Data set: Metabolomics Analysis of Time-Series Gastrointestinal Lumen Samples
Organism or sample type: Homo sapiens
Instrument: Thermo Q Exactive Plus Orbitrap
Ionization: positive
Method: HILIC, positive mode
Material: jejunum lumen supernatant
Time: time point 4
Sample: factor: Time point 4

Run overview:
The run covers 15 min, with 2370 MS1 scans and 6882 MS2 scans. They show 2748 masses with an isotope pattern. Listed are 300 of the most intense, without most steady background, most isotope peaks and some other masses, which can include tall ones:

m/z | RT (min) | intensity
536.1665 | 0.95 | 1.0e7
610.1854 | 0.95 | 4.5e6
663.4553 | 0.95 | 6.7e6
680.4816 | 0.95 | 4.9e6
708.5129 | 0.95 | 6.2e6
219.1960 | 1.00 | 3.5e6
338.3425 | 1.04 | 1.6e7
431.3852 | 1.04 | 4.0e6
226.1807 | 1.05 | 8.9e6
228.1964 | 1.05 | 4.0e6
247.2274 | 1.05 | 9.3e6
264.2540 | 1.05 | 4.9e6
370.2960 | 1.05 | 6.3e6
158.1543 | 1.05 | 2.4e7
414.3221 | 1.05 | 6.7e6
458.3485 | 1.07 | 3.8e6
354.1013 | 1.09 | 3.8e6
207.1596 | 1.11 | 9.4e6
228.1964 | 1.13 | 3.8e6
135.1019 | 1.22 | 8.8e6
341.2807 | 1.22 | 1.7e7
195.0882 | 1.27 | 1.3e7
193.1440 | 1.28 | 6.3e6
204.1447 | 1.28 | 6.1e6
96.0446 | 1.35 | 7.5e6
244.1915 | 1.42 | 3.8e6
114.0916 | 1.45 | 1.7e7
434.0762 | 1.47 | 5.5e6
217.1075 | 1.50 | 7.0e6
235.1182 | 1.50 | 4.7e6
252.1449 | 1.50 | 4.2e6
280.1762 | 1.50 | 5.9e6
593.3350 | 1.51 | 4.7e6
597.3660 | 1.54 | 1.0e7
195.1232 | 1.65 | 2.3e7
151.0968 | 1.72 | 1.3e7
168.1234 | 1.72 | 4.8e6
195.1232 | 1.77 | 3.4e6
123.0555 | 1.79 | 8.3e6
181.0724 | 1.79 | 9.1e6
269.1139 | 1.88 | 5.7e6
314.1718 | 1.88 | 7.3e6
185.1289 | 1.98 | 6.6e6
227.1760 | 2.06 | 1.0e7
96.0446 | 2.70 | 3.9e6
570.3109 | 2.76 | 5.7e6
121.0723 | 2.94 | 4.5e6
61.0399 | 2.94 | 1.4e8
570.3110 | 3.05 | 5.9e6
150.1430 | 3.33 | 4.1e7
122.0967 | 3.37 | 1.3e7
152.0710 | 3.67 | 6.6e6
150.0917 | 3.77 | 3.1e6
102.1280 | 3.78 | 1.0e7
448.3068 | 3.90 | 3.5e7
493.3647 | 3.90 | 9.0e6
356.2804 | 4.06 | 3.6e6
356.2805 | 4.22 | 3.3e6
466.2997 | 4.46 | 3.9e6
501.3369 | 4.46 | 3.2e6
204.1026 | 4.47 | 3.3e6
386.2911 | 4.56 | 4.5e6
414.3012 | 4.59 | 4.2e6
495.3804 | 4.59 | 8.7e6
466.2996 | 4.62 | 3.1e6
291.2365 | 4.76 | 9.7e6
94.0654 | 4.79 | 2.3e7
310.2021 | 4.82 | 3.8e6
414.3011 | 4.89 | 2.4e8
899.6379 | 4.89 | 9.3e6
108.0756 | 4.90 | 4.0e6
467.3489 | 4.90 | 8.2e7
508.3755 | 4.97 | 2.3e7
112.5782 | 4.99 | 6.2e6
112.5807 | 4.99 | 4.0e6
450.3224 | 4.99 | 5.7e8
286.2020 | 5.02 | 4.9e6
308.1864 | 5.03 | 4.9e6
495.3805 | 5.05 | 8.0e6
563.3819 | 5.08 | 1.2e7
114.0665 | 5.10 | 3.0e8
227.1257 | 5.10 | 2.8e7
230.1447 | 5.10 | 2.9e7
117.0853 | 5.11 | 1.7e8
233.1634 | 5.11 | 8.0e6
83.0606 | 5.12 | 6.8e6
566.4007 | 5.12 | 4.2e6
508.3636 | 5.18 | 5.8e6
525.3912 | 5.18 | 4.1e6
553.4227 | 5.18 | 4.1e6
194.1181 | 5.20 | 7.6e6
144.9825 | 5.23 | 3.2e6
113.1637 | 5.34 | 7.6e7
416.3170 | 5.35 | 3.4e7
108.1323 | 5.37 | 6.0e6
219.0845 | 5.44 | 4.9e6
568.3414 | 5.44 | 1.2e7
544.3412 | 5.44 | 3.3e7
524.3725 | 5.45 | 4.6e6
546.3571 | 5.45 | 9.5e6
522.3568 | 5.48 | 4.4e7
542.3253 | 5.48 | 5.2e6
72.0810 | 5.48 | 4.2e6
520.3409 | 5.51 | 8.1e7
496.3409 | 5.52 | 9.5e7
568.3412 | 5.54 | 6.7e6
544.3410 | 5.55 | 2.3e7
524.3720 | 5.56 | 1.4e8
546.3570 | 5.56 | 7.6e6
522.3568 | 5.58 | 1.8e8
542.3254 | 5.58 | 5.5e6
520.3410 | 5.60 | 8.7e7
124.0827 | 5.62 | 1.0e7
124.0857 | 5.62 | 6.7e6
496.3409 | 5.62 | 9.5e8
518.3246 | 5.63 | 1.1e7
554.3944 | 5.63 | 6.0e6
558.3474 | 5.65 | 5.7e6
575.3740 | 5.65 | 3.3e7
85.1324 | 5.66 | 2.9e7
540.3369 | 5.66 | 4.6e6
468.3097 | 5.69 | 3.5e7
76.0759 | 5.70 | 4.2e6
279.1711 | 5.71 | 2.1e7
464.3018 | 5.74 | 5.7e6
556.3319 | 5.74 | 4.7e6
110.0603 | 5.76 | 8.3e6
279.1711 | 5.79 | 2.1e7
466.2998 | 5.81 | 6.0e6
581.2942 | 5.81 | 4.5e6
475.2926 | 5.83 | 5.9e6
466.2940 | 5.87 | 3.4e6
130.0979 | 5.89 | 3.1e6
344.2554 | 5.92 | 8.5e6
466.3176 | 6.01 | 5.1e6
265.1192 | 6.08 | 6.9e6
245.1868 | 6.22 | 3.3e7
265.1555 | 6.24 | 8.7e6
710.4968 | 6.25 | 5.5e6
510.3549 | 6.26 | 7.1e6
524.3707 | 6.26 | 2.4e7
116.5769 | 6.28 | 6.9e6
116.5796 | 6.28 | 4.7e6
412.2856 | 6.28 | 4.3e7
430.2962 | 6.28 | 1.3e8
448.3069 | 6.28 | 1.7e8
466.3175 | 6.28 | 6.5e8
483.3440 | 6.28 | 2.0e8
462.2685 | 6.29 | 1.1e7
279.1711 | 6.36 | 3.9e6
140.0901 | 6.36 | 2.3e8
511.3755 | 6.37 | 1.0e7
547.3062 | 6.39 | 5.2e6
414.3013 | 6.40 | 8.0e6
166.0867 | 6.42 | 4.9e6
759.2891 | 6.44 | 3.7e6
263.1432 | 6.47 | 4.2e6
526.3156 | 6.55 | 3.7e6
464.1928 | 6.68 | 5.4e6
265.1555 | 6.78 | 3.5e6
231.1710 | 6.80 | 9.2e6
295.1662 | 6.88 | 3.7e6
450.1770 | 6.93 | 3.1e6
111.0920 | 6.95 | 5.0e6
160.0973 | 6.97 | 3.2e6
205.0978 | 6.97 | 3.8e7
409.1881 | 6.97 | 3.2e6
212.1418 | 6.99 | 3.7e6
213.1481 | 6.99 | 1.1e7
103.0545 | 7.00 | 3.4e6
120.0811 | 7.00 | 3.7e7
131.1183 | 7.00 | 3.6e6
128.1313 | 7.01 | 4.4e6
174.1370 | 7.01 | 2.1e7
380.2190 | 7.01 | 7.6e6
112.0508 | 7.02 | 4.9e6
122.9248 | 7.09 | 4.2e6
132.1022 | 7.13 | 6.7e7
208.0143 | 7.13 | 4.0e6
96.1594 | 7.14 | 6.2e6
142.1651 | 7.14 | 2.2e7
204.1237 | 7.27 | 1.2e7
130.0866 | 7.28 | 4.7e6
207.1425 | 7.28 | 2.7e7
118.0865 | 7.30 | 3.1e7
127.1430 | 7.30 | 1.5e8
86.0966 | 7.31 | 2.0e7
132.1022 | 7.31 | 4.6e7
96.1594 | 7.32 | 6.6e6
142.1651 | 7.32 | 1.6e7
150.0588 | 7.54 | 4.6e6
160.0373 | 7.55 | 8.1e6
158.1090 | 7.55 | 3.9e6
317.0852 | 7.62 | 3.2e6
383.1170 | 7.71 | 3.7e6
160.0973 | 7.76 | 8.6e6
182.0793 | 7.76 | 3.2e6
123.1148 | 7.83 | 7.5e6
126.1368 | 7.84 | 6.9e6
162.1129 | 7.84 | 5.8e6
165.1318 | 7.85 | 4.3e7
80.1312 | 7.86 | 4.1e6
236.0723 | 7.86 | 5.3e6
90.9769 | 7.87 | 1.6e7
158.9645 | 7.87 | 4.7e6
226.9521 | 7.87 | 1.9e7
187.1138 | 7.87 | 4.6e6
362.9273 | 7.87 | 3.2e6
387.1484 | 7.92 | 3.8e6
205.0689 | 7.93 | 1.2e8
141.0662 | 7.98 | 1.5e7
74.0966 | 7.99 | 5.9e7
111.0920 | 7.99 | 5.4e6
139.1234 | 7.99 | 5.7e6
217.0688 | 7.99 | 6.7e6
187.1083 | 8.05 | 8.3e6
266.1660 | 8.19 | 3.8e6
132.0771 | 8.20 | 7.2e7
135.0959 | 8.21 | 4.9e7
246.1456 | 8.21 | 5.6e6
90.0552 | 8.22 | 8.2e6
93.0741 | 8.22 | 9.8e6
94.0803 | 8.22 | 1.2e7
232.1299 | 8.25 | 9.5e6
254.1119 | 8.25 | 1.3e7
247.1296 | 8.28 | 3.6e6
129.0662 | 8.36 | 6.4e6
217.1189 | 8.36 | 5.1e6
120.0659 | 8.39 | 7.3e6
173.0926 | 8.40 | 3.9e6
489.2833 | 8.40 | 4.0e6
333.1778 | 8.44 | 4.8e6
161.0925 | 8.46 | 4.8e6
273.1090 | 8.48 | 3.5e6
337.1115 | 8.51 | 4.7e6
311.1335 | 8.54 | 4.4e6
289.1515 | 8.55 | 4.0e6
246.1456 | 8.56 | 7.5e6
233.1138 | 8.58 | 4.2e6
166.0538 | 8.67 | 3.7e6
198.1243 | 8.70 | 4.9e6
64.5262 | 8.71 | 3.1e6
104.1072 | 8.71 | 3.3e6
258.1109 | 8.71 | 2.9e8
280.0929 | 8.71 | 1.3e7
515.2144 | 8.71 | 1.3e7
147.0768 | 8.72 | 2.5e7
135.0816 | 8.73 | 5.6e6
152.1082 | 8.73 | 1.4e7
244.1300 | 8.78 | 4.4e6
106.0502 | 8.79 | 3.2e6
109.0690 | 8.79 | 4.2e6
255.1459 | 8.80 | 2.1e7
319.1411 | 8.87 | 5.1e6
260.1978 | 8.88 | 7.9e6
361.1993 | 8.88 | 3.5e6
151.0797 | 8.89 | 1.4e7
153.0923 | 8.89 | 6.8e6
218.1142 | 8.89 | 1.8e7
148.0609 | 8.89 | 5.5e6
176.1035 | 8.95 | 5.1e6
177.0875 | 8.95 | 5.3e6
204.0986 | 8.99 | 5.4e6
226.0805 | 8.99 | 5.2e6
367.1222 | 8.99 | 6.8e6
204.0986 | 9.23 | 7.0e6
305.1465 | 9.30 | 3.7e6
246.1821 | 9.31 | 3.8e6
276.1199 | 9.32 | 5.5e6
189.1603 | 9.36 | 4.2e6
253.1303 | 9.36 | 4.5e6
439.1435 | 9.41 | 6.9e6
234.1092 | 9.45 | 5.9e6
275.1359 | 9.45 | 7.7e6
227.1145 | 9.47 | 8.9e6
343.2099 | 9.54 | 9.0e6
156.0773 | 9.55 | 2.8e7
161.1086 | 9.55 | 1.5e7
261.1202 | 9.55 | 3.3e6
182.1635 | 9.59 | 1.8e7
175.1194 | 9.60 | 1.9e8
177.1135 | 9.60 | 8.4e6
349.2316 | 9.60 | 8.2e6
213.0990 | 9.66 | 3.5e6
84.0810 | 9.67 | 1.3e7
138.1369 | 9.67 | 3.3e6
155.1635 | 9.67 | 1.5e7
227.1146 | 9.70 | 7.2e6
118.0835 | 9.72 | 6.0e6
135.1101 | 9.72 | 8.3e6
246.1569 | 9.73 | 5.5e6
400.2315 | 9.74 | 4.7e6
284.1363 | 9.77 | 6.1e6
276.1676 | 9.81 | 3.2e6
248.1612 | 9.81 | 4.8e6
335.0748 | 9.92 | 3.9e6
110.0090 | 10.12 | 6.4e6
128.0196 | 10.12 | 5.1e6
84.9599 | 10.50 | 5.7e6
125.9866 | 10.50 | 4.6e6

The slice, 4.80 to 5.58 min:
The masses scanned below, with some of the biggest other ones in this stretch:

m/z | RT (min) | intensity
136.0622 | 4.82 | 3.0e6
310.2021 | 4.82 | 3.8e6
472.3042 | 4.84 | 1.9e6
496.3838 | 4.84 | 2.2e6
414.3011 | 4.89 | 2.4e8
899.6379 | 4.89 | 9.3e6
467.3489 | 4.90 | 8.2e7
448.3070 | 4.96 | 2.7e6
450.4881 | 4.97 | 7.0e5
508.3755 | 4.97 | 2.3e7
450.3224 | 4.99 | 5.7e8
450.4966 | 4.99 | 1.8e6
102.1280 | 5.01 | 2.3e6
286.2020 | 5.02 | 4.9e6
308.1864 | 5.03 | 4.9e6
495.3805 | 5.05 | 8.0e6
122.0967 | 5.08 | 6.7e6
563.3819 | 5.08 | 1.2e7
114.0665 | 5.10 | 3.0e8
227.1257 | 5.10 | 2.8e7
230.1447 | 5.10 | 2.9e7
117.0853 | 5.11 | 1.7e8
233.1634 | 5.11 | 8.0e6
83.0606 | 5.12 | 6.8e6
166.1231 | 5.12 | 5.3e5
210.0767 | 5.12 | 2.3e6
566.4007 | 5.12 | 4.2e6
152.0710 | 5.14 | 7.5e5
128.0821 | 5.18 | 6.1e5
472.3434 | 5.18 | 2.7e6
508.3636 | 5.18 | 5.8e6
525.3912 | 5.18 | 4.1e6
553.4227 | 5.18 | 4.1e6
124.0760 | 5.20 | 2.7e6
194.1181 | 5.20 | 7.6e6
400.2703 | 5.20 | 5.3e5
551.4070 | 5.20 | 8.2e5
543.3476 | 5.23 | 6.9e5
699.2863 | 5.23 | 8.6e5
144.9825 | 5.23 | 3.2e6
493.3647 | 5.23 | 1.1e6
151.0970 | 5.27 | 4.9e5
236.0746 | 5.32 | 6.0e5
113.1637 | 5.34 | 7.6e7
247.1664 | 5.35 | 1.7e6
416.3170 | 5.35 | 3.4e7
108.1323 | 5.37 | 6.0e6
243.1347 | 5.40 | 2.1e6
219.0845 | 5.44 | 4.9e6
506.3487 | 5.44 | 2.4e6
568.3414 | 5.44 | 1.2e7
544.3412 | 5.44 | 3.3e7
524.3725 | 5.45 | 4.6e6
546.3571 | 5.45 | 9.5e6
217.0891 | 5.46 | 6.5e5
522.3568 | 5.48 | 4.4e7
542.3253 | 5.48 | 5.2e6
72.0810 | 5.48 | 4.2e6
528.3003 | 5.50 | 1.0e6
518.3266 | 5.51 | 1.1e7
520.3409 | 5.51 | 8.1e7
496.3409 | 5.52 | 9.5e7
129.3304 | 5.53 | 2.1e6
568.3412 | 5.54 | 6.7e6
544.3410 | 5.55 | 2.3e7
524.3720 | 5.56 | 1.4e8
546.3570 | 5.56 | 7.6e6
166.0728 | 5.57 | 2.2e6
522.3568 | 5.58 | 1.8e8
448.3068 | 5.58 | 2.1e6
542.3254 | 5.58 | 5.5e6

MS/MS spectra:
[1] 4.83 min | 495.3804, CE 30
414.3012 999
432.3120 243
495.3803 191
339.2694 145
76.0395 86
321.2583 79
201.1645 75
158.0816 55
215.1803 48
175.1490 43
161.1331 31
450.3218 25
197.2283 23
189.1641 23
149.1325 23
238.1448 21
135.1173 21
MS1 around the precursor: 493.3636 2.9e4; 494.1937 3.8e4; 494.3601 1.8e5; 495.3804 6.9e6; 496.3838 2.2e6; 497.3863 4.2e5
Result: Ion C28H51N2O5+, likely [M+NH4]+ of C28H47NO5; structure open. Estimated probability 0.74. Class: Steroids and steroid derivatives.
Annotated peaks:
  m/z 76.0395 C2H6NO2+
  m/z 158.0816 C7H12NO3+
  m/z 175.1490 C13H19+
  m/z 201.1645 C15H21+
  m/z 215.1803 C16H23+
  m/z 414.3012 C26H40NO3+
  m/z 432.3120 C26H42NO4+
  m/z 495.3803 C28H51N2O5+ precursor
Possible structures for C28H47NO5 [M+NH4]+ (probability):
  0.06 CCOC(=O)CNC(=O)CCC(C)C1CCC2C3CCC4CC(O)CCC4(C)C3CC(O)C12C
  0.06 CCOC(=O)CNC(=O)CCC(C)C1CCC2C3C(O)CC4CC(O)CCC4(C)C3CCC12C
  0.03 CCOC1CCC2(C)C(C1)CC(O)C1C2CCC2(C)C(C(C)CCC(=O)NCC(=O)O)CCC12 (in silico)
  0.85 something else

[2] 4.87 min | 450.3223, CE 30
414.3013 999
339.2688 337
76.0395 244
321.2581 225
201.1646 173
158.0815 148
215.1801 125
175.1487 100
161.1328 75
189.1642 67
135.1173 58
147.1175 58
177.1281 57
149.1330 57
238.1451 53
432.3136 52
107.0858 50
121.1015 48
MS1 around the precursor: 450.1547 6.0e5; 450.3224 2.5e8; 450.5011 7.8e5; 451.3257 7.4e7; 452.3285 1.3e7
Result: Glycoursodeoxycholic acid, C26H43NO5, [M+H]+, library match (level 2). SMILES CC(CCC(=O)NCC(=O)O)C1CCC2C3C(O)CC4CC(O)CCC4(C)C3CCC12C Alternative with the same formula: glycodeoxycholic acid (CC(CCC(=O)NCC(=O)O)C1CCC2C3CCC4CC(O)CCC4(C)C3CC(O)C12C).
Annotated peaks:
  m/z 76.0395 C2H6NO2+
  m/z 107.0858 C8H11+
  m/z 121.1015 C9H13+
  m/z 135.1173 C10H15+
  m/z 147.1175 C11H15+
  m/z 149.1330 C11H17+
  m/z 158.0815 C7H12NO3+
  m/z 161.1328 C12H17+
  m/z 175.1487 C13H19+
  m/z 177.1281 C12H17O+
  m/z 189.1642 C14H21+
  m/z 201.1646 C15H21+
  m/z 215.1801 C16H23+
  m/z 238.1451 C13H20NO3+
  m/z 321.2581 C24H33+
  m/z 339.2688 C24H35O+
  m/z 414.3013 C26H40NO3+

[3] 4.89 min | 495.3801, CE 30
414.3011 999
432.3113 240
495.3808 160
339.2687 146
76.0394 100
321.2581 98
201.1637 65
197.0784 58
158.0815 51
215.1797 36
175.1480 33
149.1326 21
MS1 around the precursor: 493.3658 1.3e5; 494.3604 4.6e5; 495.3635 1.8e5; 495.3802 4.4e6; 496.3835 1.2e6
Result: Ion C28H51N2O5+, likely [M+NH4]+ of C28H47NO5; structure open. Estimated probability 0.74.
Annotated peaks:
  m/z 76.0394 C2H6NO2+
  m/z 158.0815 C7H12NO3+
  m/z 201.1637 C15H21+
  m/z 414.3011 C26H40NO3+
  m/z 432.3113 C26H42NO4+
  m/z 495.3808 C28H51N2O5+ precursor
Possible structures for C28H47NO5 [M+NH4]+ (probability):
  0.06 CCOC(=O)CNC(=O)CCC(C)C1CCC2C3CCC4CC(O)CCC4(C)C3CC(O)C12C
  0.06 CCOC(=O)CNC(=O)CCC(C)C1CCC2C3C(O)CC4CC(O)CCC4(C)C3CCC12C
  0.03 CCOC1CCC2(C)C(C1)CC(O)C1C2CCC2(C)C(C(C)CCC(=O)NCC(=O)O)CCC12 (in silico)
  0.85 something else

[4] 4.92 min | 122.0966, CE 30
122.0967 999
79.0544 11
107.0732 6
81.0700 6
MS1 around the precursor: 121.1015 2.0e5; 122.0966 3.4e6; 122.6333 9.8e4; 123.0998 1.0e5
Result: Ion formula C8H12N+; adduct and structure open. Estimated probability 1.00.
Annotated peaks:
  m/z 79.0544 C6H7+
  m/z 81.0700 C6H9+
  m/z 107.0732 C7H9N+•
  m/z 122.0967 C8H12N+ precursor

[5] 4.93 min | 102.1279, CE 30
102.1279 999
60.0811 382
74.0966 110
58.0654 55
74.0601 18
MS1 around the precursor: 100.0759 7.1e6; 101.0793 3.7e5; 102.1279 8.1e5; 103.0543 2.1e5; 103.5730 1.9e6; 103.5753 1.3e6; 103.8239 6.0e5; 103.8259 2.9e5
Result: Ion formula C6H16N+; adduct and structure open. Estimated probability 1.00.
Annotated peaks:
  m/z 58.0654 C3H8N+
  m/z 60.0811 C3H10N+
  m/z 74.0966 C4H12N+
  m/z 102.1279 C6H16N+ precursor

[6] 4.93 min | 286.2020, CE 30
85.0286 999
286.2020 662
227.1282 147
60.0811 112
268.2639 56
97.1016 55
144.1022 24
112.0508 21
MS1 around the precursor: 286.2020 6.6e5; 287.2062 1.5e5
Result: Ion formula C15H28NO4+; adduct and structure open. Estimated probability 1.00. Class: Fatty Acyls.
Annotated peaks:
  m/z 60.0811 C3H10N+
  m/z 85.0286 C4H5O2+
  m/z 97.1016 C7H13+
  m/z 227.1282 C12H19O4+
  m/z 286.2020 C15H28NO4+ precursor

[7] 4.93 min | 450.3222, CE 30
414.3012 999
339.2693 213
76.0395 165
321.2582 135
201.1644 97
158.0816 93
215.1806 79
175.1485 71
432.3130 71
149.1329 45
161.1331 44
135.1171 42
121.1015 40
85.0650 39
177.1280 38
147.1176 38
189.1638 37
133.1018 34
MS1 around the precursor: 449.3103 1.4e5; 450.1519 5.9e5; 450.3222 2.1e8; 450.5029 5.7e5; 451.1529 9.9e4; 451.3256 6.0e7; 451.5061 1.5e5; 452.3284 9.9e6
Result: [M+H]+, C26H43NO5, CC(CCC(=O)NCC(=O)O)C1CCC2C3C(O)CC4CC(O)CCC4(C)C3CCC12C, Glycoursodeoxycholic acid [level 2] The spectrum does not separate it from glycodeoxycholic acid (CC(CCC(=O)NCC(=O)O)C1CCC2C3CCC4CC(O)CCC4(C)C3CC(O)C12C). Belongs to Lipids and lipid-like molecules / Steroids and steroid derivatives.
Annotated peaks:
  m/z 76.0395 C2H6NO2+
  m/z 85.0650 C5H9O+
  m/z 121.1015 C9H13+
  m/z 133.1018 C10H13+
  m/z 135.1171 C10H15+
  m/z 147.1176 C11H15+
  m/z 149.1329 C11H17+
  m/z 158.0816 C7H12NO3+
  m/z 161.1331 C12H17+
  m/z 175.1485 C13H19+
  m/z 177.1280 C12H17O+
  m/z 189.1638 C14H21+
  m/z 201.1644 C15H21+
  m/z 215.1806 C16H23+
  m/z 321.2582 C24H33+
  m/z 339.2693 C24H35O+
  m/z 414.3012 C26H40NO3+
  m/z 432.3130 C26H42NO4+

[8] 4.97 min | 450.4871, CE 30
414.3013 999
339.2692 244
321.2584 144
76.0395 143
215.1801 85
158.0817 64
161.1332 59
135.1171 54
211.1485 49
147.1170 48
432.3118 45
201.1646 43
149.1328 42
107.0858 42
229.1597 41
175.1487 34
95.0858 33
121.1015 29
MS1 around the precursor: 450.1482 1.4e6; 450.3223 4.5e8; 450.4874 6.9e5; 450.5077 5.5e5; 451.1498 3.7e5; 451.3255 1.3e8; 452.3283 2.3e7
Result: Small ions: 161.1332 C12H17+, 158.0817 C7H12NO3+, 135.1171 C10H15+, 76.0395 C2H6NO2+. The spectrum may be mixed.

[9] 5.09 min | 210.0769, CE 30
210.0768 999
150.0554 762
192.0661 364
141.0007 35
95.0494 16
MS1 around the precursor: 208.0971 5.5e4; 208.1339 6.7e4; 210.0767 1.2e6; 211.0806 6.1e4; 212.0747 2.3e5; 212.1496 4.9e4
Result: Ion formula probably C10H12NO4+. May be an in-source fragment. Estimated probability 0.64.
Annotated peaks:
  m/z 150.0554 C8H8NO2+
  m/z 192.0661 C10H10NO3+
  m/z 210.0768 C10H12NO4+ precursor

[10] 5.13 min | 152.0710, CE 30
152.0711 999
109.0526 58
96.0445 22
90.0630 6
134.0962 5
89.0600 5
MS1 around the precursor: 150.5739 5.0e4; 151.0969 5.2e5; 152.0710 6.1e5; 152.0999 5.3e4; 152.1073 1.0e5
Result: Ion C8H10NO2+, likely [M+H]+ of C8H9NO2; structure open. Estimated probability 0.70.
Annotated peaks:
  m/z 96.0445 C5H6NO+
  m/z 109.0526 C6H7NO+•
  m/z 152.0711 C8H10NO2+ precursor

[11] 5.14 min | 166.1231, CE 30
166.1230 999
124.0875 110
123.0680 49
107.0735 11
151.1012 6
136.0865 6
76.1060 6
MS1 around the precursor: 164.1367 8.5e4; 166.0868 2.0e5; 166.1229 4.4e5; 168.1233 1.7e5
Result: Ion formula probably C10H16NO+.

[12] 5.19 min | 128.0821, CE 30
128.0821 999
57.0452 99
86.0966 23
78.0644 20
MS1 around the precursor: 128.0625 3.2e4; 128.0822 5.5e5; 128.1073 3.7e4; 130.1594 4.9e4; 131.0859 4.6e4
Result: Ion C5H10N3O+, likely [M+H]+ of C5H9N3O; structure open. Estimated probability 0.87.
Annotated peaks:
  m/z 57.0452 C2H5N2+
  m/z 128.0821 C5H10N3O+ precursor

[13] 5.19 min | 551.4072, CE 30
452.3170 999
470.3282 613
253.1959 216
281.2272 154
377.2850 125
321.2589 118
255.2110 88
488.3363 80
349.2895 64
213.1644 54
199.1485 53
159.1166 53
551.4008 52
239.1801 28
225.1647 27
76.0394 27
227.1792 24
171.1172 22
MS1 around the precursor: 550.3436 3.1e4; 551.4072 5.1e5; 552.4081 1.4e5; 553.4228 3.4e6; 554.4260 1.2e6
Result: Ion formula probably C31H55N2O6+. This scan alone may not settle the call. Estimated probability 0.72.
Annotated peaks:
  m/z 159.1166 C12H15+
  m/z 199.1485 C15H19+
  m/z 213.1644 C16H21+
  m/z 253.1959 C19H25+
  m/z 255.2110 C19H27+
  m/z 281.2272 C21H29+
  m/z 452.3170 C29H42NO3+
  m/z 470.3282 C29H44NO4+
  m/z 551.4008 C31H55N2O6+ precursor

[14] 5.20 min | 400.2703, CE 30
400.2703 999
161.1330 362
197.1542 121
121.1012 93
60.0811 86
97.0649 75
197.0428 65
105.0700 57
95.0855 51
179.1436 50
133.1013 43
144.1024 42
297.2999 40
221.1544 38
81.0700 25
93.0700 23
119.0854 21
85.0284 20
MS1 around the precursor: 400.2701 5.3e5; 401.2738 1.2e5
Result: A weak lead: CAR 14:2;O2, C21H37NO6, [M+H]+. Estimated probability 0.58.
Annotated peaks:
  m/z 60.0811 C3H10N+
  m/z 81.0700 C6H9+
  m/z 85.0284 C4H5O2+
  m/z 93.0700 C7H9+
  m/z 95.0855 C7H11+
  m/z 97.0649 C6H9O+
  m/z 105.0700 C8H9+
  m/z 119.0854 C9H11+
  m/z 121.1012 C9H13+
  m/z 133.1013 C10H13+
  m/z 144.1024 C7H14NO2+
  m/z 161.1330 C12H17+
  m/z 179.1436 C12H19O+
  m/z 197.1542 C12H21O2+
  m/z 221.1544 C14H21O2+
  m/z 400.2703 C21H38NO6+ precursor

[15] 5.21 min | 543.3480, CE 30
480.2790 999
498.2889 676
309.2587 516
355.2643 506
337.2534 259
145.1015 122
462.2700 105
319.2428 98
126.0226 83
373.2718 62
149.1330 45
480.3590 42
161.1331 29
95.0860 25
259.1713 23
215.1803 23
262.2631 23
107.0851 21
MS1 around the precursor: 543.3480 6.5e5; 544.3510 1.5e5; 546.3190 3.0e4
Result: Losses from the precursor: C2H7N to 498.2889. Small ions: 145.1015 C11H13+.

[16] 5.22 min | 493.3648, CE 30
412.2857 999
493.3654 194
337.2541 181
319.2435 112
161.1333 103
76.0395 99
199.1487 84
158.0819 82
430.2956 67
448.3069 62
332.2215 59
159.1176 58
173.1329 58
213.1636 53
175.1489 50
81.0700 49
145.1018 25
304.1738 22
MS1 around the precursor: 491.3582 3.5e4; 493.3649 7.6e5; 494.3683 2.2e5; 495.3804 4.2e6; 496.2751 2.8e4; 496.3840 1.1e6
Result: Candidate ion formulas, none certain: C28H49N2O5+, score 0.59. If C28H49N2O5+: fragment formulas: 448.3069 C26H42NO5+, 430.2956 C26H40NO4+, 412.2857 C26H38NO3+, 213.1636 C16H21+, 199.1487 C15H19+, 175.1489 C13H19+, 173.1329 C13H17+, 161.1333 C12H17+, 159.1176 C12H15+, 158.0819 C7H12NO3+, 81.0700 C6H9+, 76.0395 C2H6NO2+.

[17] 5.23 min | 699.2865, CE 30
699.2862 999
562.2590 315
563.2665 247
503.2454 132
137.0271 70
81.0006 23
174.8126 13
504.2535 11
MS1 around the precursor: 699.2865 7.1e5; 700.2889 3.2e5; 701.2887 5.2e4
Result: Candidate ion formulas, none certain: C38H43N4O7S+, score 0.23.

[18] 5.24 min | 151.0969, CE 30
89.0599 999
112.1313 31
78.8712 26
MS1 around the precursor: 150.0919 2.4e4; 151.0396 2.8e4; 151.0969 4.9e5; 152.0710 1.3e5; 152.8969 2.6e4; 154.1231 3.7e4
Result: Ion C6H15O4+, likely [M+H]+ of C6H14O4; structure open. Estimated probability 0.77.
Annotated peaks:
  m/z 89.0599 C4H9O2+
Possible structures for C6H14O4 [M+H]+ (probability):
  0.41 Triethylene glycol, OCCOCCOCCO
  0.59 something else

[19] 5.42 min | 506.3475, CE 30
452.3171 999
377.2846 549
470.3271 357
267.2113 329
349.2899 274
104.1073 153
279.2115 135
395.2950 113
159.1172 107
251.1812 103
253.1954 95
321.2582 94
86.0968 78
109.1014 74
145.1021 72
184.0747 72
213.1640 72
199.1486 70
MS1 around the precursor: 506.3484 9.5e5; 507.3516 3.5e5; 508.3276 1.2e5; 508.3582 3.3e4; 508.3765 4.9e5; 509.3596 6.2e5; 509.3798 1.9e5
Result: Ion C29H48NO6+, likely [M+H]+ of C29H47NO6; structure open. Estimated probability 0.88. Class: Steroids and steroid derivatives.
Annotated peaks:
  m/z 86.0968 C5H12N+
  m/z 104.1073 C5H14NO+
  m/z 109.1014 C8H13+
  m/z 145.1021 C11H13+
  m/z 159.1172 C12H15+
  m/z 199.1486 C15H19+
  m/z 213.1640 C16H21+
  m/z 253.1954 C19H25+
  m/z 267.2113 C20H27+
  m/z 349.2899 C26H37+
  m/z 377.2846 C27H37O+
  m/z 395.2950 C27H39O2+
  m/z 452.3171 C29H42NO3+
  m/z 470.3271 C29H44NO4+

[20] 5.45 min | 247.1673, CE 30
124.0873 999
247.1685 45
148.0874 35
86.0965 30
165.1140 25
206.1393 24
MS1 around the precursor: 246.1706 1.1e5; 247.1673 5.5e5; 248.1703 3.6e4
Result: Ion formula probably C12H19N6+. Estimated probability 0.74.
Annotated peaks:
  m/z 124.0873 C6H10N3+
  m/z 247.1685 C12H19N6+ precursor

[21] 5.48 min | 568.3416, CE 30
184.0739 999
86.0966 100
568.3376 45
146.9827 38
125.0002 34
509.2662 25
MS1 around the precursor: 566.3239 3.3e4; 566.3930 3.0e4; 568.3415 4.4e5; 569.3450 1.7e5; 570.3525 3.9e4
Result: Likely the lipid LPC 22:6 (C30H50NO7P, [M+H]+). Estimated probability 0.84.
Annotated peaks:
  m/z 86.0966 C5H12N+
  m/z 184.0739 C5H15NO4P+
  m/z 568.3376 C30H51NO7P+ precursor

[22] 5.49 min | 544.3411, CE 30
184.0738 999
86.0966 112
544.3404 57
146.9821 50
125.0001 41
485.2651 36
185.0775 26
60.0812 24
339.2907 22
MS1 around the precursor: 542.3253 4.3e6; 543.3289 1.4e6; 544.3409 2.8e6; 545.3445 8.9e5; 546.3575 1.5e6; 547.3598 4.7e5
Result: A weak lead: LPC 20:4, C28H50NO7P, [M+H]+. Estimated probability 0.53.
Annotated peaks:
  m/z 86.0966 C5H12N+
  m/z 125.0001 C2H6O4P+
  m/z 184.0738 C5H15NO4P+
  m/z 544.3404 C28H51NO7P+ precursor

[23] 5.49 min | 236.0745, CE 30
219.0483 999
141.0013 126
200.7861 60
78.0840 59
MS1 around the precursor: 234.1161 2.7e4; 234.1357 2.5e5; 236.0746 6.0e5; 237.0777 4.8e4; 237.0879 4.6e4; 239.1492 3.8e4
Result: Ion formula probably C12H14NO2S+. Estimated probability 0.72.
Annotated peaks:
  m/z 141.0013 C6H5O2S+
  m/z 219.0483 C12H11O2S+

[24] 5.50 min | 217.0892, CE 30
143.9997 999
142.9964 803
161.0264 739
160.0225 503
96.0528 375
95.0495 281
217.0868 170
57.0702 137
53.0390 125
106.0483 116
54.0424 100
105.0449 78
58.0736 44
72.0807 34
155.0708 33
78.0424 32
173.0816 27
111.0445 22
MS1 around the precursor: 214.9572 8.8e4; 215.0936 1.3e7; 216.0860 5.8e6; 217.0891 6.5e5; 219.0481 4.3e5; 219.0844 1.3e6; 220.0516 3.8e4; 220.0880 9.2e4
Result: Probably not a sample metabolite as such: magnesium adduct ion, MgC4H16N3O4Na+. Estimated probability 0.55.

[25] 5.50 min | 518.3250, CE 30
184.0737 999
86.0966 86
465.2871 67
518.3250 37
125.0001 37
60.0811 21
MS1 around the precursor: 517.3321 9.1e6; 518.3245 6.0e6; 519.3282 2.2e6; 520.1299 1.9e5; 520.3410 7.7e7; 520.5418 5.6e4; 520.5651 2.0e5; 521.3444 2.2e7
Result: Ion C26H49NO7P+, likely [M+H]+ of C26H48NO7P; structure open. Estimated probability 0.77.
Annotated peaks:
  m/z 86.0966 C5H12N+
  m/z 184.0737 C5H15NO4P+
  m/z 518.3250 C26H49NO7P+ precursor

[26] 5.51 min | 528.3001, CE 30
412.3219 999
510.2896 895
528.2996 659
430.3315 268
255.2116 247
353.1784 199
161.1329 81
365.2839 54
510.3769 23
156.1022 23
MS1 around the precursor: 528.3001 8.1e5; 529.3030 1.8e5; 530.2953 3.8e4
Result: Ion C27H46NO7S+, likely [M+H]+ of C27H45NO7S; structure open. Estimated probability 0.97. Class: Steroids and steroid derivatives.
Annotated peaks:
  m/z 161.1329 C12H17+
  m/z 255.2116 C19H27+
  m/z 353.1784 C19H29O4S+
  m/z 365.2839 C26H37O+
  m/z 430.3315 C27H44NO3+
  m/z 510.2896 C27H44NO6S+
  m/z 528.2996 C27H46NO7S+ precursor

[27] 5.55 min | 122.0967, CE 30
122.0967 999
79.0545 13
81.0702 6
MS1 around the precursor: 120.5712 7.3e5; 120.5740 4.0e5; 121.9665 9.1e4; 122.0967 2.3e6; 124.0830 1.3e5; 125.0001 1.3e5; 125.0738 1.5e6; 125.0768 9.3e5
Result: Ion formula C8H12N+; adduct and structure open. This scan alone may not settle the call. Estimated probability 0.98.
Annotated peaks:
  m/z 79.0545 C6H7+
  m/z 81.0702 C6H9+
  m/z 122.0967 C8H12N+ precursor

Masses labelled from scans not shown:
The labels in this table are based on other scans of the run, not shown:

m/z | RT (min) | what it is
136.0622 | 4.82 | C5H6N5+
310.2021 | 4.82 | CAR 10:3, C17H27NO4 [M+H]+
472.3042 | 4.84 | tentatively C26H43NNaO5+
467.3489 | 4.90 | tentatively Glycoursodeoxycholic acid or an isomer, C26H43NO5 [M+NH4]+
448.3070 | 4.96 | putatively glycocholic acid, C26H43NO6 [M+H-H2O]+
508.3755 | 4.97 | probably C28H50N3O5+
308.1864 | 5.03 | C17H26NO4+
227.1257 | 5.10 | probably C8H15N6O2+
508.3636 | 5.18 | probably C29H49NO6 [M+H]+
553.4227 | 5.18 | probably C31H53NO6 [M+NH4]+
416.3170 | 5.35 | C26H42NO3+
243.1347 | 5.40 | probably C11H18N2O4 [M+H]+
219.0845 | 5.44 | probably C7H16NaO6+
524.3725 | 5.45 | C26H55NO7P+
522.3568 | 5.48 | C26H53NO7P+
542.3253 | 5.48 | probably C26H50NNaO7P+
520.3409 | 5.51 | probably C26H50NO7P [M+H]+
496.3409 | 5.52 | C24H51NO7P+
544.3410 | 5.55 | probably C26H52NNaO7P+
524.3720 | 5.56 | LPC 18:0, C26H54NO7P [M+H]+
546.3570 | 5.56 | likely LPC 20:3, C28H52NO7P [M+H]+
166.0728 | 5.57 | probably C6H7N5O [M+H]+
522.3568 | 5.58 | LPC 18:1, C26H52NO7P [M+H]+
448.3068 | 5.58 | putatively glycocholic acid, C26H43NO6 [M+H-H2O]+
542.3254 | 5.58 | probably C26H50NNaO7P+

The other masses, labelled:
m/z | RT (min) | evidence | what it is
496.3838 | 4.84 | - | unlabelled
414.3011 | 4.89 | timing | probably [M+H-2H2O]+ of the molecule that gives 467.3489 (tentatively Glycoursodeoxycholic acid or an isomer)
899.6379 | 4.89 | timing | probably [2M+H]+ of the molecule that gives 467.3489 (tentatively Glycoursodeoxycholic acid or an isomer)
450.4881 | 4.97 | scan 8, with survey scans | probably an isotope peak of 450.1550
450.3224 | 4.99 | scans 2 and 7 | putatively Glycoursodeoxycholic acid or an isomer, C26H43NO5 [M+H]+
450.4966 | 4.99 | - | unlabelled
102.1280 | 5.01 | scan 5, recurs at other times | C6H16N+ (perhaps background, or a peak's tail)
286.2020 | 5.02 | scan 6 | C15H28NO4+
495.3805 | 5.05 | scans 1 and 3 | probably C28H47NO5 [M+NH4]+
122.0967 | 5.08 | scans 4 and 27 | C8H12N+
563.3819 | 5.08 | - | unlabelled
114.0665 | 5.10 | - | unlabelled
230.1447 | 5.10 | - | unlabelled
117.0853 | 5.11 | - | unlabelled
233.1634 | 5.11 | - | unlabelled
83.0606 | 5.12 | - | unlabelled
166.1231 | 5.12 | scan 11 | tentatively C10H16NO+
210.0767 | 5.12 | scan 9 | tentatively C10H12NO4+
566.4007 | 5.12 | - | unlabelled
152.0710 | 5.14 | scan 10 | probably C8H9NO2 [M+H]+
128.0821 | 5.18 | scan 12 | probably C5H9N3O [M+H]+
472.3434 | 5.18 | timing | probably [M+H-2H2O]+ of the molecule that gives 508.3636 (C29H49NO6)
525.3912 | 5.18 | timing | probably [M+NH4]+ of the molecule that gives 508.3636 (C29H49NO6)
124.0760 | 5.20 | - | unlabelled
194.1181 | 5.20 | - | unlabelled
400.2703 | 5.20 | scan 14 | tentatively CAR 14:2;O2, C21H37NO6 [M+H]+
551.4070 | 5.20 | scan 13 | tentatively C31H55N2O6+
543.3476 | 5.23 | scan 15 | unlabelled
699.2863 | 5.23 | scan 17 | unlabelled
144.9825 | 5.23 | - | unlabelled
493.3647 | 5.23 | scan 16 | unlabelled
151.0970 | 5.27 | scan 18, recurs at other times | probably C6H14O4 [M+H]+ (perhaps background, or a peak's tail)
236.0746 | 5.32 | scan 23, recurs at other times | tentatively C12H14NO2S+ (perhaps background, or a peak's tail)
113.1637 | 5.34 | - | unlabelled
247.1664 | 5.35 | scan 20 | tentatively C12H19N6+
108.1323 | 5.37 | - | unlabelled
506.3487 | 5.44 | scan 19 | probably C29H47NO6 [M+H]+
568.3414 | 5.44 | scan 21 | likely LPC 22:6, C30H50NO7P [M+H]+
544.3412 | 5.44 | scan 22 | tentatively LPC 20:4, C28H50NO7P [M+H]+
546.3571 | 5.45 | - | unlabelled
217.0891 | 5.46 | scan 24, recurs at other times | probably a magnesium adduct ion (perhaps background, or a peak's tail)
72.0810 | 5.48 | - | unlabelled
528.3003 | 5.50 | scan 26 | probably C27H45NO7S [M+H]+
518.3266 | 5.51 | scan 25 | probably C26H48NO7P [M+H]+
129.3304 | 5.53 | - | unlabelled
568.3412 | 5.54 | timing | probably [M+Na]+ of the molecule that gives 546.3570 (likely LPC 20:3)

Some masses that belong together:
- At 4.90 min, 3 masses probably come from one molecule, tentatively Glycoursodeoxycholic acid or an isomer (C26H43NO5): 467.3489 [M+NH4]+, 414.3011 [M+H-2H2O]+ and 899.6379 [2M+H]+.
- At 5.18 min, 3 masses probably come from one molecule, C29H49NO6: 508.3636 [M+H]+, 525.3912 [M+NH4]+ and 472.3434 [M+H-2H2O]+.
- At 5.56 min, 2 masses probably come from one molecule, likely LPC 20:3 (C28H52NO7P): 546.3570 [M+H]+ and 568.3412 [M+Na]+.